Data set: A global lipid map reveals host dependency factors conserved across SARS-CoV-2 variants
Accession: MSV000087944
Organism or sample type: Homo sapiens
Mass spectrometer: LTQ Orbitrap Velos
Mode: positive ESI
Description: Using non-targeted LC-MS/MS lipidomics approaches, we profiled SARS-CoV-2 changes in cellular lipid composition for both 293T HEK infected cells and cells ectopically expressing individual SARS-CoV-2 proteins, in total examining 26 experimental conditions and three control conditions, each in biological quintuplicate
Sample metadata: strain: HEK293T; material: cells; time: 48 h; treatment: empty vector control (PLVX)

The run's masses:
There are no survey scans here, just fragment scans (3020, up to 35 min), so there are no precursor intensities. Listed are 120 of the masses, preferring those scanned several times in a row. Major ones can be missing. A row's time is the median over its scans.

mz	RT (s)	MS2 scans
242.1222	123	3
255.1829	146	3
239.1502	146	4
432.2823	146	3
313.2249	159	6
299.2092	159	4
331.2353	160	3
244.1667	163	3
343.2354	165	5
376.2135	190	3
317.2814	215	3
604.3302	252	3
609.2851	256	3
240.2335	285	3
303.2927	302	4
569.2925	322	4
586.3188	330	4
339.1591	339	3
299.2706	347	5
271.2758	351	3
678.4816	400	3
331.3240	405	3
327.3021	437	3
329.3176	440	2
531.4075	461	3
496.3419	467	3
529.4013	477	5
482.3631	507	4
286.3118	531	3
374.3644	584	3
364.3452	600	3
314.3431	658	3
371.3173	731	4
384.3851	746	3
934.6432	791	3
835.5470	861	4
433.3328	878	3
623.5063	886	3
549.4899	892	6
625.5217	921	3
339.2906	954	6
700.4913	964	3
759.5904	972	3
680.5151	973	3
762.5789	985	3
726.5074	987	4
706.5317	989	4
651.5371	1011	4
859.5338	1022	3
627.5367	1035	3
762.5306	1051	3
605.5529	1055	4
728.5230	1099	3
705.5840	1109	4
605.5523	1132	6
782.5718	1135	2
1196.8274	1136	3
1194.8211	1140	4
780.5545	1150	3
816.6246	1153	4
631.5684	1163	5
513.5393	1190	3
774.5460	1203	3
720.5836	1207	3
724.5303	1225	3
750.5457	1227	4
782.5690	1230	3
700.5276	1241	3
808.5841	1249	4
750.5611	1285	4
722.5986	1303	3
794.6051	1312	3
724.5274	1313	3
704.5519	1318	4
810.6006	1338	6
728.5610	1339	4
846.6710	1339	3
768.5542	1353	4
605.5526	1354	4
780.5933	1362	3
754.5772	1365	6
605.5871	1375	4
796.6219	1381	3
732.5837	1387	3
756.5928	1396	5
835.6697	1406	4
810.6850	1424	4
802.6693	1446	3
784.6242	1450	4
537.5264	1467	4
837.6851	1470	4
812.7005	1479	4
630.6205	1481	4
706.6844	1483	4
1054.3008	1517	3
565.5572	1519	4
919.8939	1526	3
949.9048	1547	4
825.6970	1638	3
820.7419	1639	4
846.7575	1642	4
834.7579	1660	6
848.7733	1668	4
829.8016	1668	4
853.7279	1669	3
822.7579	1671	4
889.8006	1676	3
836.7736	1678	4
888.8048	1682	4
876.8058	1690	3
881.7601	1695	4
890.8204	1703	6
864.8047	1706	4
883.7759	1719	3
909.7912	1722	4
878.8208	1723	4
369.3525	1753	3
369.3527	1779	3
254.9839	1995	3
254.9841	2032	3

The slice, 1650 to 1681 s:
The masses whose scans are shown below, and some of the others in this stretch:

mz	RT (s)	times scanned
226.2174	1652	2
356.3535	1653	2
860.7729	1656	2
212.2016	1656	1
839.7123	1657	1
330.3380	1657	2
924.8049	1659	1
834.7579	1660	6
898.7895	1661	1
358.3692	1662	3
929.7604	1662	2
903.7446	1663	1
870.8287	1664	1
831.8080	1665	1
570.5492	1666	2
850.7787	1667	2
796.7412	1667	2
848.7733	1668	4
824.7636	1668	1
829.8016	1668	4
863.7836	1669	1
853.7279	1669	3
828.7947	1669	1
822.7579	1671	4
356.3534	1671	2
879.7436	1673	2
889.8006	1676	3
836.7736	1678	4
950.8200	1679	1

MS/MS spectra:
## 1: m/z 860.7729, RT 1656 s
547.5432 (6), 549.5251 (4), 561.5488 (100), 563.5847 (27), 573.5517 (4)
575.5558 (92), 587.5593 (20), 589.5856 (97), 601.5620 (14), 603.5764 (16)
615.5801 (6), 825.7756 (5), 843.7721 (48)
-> Composition C54H102NO6+; not identified further. A better scan would help confirm this.

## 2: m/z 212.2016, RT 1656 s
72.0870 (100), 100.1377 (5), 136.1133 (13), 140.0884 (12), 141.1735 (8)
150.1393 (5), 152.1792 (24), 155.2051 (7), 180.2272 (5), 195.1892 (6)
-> Best ion formula, uncertain: C13H26NO+. Some main peaks are unassigned, so the spectrum may be mixed.

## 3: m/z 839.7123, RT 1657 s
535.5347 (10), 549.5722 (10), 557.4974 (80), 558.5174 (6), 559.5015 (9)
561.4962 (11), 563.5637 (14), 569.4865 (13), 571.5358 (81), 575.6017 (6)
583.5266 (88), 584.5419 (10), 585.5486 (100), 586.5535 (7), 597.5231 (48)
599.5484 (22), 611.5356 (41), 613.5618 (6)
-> Composition C52H96NaO6+; not identified further. This ion alone may not settle the call.

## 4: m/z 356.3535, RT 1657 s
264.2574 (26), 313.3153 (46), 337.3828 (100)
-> Composition C22H46NO2+; not identified further.

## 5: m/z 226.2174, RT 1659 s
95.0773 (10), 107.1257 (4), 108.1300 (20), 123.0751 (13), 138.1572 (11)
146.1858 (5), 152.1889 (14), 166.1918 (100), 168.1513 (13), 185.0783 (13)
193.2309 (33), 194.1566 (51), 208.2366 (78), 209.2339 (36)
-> Best ion formula, uncertain: C14H28NO+. A better scan would help confirm this. Some main peaks are unassigned, so the spectrum may be mixed.

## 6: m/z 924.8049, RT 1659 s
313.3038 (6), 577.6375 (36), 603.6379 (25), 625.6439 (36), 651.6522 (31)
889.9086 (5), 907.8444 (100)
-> Composition C59H106NO6+; not identified further. A better scan would help confirm this.

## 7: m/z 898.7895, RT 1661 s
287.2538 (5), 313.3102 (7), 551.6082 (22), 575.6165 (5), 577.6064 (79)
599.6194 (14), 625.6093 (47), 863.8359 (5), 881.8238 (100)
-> Best ion formula, uncertain: C57H104NO6+. Some main peaks are unassigned, so the spectrum may be mixed.

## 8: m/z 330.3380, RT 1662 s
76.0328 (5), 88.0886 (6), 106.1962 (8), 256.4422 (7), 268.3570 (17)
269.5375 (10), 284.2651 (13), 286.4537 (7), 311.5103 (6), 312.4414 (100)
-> Composition C20H44NO2+; not identified further. Some main peaks are unassigned, so the spectrum may be mixed.

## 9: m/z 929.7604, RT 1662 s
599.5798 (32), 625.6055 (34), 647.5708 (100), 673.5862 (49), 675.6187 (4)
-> Composition C59H102NaO6+; not identified further. A better scan would help confirm this.

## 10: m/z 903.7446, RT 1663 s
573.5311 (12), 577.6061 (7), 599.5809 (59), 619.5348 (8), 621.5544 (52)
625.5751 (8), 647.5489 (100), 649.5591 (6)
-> Composition C57H100NaO6+; not identified further. A better scan would help confirm this.

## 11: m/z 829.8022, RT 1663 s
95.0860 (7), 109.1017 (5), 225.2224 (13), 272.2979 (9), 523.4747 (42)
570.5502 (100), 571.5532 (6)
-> Fragments with one fitting formula: 109.1017 C8H13+, 95.0860 C7H11+.

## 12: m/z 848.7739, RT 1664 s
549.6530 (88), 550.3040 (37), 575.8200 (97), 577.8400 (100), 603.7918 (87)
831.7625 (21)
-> Best ion formula, uncertain: C53H102NO6+. Some main peaks are unassigned, so the spectrum may be mixed.

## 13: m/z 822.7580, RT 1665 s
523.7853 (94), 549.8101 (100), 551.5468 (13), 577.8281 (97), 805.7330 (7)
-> Best ion formula, uncertain: C51H100NO6+. Some main peaks are unassigned, so the spectrum may be mixed.

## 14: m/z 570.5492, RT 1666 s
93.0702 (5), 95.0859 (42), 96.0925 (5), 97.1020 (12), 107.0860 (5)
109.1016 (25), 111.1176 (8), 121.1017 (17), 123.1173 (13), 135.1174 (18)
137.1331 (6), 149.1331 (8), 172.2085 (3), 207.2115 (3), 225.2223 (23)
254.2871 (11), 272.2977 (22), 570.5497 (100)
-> Fragments with one fitting formula: 149.1331 C11H17+, 137.1331 C10H17+, 135.1174 C10H15+, 123.1173 C9H15+, 121.1017 C9H13+, 111.1176 C8H15+, 109.1016 C8H13+, 107.0860 C8H11+, 97.1020 C7H13+, 95.0859 C7H11+, 93.0702 C7H9+. Ranked ion formulas (unconfirmed): C35H72NO4+, score 0.30.

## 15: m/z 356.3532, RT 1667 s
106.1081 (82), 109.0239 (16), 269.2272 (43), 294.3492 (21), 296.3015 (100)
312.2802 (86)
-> Best ion formula, uncertain: C22H46NO2+. Some main peaks are unassigned, so the spectrum may be mixed.

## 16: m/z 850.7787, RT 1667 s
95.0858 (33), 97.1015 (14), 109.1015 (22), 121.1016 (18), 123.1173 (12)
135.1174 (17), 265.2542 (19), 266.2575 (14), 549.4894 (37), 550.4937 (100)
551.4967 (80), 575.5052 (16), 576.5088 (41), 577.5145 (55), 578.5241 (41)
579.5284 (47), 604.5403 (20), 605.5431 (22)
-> Best ion formula, uncertain: C53H102NO6+. The selected precursor is its M+2 isotope peak.

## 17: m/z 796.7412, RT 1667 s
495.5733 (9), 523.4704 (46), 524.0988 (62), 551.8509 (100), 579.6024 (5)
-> Composition C49H98NO6+; not identified further. Some main peaks are unassigned, so the spectrum may be mixed.

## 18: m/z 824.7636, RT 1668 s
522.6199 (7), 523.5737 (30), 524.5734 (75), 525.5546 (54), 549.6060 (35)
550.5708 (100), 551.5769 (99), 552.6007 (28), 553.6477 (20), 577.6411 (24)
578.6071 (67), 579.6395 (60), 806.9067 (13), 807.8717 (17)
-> Best ion formula, uncertain: C51H100NO6+. The selected precursor is its M+2 isotope peak.

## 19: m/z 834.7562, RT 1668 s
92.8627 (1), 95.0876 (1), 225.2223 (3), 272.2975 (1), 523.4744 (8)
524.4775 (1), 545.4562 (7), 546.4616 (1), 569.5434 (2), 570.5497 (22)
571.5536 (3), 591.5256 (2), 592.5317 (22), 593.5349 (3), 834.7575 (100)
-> Best ion formula, uncertain: C52H100NO6+. A better scan would help confirm this. Estimated probability 0.77.
Fragment ions: 225.2223 = C15H29O+; 523.4744 = C33H63O4+; 570.5497 = C35H72NO4+; 592.5317 = C37H70NO4+; 834.7575 = C52H100NO6+ (precursor)

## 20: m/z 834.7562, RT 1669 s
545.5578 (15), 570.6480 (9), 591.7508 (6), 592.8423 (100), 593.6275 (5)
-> Best ion formula, uncertain: C52H100NO6+. A better scan would help confirm this. Some main peaks are unassigned, so the spectrum may be mixed.

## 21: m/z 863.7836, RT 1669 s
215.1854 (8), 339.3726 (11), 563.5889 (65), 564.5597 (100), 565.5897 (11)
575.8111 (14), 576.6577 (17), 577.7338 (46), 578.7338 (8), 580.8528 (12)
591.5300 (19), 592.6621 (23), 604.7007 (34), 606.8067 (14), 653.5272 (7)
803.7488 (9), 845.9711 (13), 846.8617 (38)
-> Best ion formula, uncertain: C53H103N2O6+. This ion alone may not settle the call.

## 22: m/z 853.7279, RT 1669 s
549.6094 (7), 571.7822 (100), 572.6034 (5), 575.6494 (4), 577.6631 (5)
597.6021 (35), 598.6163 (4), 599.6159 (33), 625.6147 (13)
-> Composition C53H98NaO6+; not identified further. A better scan would help confirm this.

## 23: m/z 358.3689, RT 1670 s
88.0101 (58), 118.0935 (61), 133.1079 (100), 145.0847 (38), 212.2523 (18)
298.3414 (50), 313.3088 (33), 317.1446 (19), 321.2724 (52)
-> Best ion formula, uncertain: C22H48NO2+.

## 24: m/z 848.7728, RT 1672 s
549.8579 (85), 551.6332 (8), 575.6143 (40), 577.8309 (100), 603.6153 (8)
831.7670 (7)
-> Best ion formula, uncertain: C53H102NO6+. Some main peaks are unassigned, so the spectrum may be mixed.

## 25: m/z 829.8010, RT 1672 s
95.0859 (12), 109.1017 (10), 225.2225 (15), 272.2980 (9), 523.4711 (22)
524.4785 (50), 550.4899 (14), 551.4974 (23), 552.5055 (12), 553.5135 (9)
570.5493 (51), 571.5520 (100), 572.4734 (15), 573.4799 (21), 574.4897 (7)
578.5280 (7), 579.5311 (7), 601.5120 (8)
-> Fragments with one fitting formula: 109.1017 C8H13+, 95.0859 C7H11+.

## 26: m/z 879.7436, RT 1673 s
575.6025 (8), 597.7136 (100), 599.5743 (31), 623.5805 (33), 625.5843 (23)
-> Composition C55H100NaO6+; not identified further. A better scan would help confirm this.

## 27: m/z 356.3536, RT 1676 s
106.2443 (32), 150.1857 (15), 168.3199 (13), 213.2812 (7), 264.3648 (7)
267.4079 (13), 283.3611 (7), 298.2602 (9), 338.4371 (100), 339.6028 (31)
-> Composition C22H46NO2+; not identified further. Some main peaks are unassigned, so the spectrum may be mixed.

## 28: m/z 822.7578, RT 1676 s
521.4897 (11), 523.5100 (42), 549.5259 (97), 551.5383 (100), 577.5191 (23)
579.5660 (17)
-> Best ion formula, uncertain: C51H100NO6+. A better scan would help confirm this. Estimated probability 0.79.
Fragment ions: 523.5100 = C34H67O3+; 549.5259 = C36H69O3+; 577.5191 = C37H69O4+

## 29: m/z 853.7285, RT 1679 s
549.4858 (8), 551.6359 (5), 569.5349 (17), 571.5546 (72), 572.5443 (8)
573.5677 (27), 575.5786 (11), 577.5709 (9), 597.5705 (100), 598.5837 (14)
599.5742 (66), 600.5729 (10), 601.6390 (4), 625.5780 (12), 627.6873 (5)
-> Composition C53H98NaO6+; not identified further. A better scan would help confirm this.

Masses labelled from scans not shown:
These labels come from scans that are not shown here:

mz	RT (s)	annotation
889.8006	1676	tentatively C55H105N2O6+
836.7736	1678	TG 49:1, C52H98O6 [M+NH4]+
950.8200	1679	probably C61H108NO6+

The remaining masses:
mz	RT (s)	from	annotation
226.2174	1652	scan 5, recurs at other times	tentatively C14H28NO+ (the spectrum may be mixed) (perhaps background, or a peak's tail)
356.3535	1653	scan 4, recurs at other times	probably C22H46NO2+ (perhaps background, or a peak's tail)
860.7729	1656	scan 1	probably C54H102NO6+
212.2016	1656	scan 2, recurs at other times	tentatively C13H26NO+ (the spectrum may be mixed) (perhaps background, or a peak's tail)
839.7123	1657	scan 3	probably C52H96NaO6+
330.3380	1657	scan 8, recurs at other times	probably C20H44NO2+ (the spectrum may be mixed) (perhaps background, or a peak's tail)
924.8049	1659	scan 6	probably C59H106NO6+
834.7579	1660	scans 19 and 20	tentatively C52H100NO6+
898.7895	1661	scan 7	tentatively C57H104NO6+ (the spectrum may be mixed)
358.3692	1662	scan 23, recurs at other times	tentatively C22H48NO2+ (perhaps background, or a peak's tail)
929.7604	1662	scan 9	probably C59H102NaO6+
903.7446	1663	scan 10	probably C57H100NaO6+
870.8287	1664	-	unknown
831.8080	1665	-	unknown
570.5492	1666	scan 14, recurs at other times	unknown (perhaps background, or a peak's tail)
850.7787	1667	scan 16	perhaps an isotope peak of C53H102NO6+
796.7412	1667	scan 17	probably C49H98NO6+ (the spectrum may be mixed)
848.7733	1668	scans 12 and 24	tentatively C53H102NO6+ (the spectrum may be mixed)
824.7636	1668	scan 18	perhaps an isotope peak of C51H100NO6+
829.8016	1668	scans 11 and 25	unknown
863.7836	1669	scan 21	tentatively C53H103N2O6+
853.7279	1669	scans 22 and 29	probably C53H98NaO6+
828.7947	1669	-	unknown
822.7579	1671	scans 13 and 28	tentatively C51H100NO6+ (the spectrum may be mixed)
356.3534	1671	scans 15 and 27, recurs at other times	tentatively C22H46NO2+ (the spectrum may be mixed) (perhaps background, or a peak's tail)
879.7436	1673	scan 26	probably C55H100NaO6+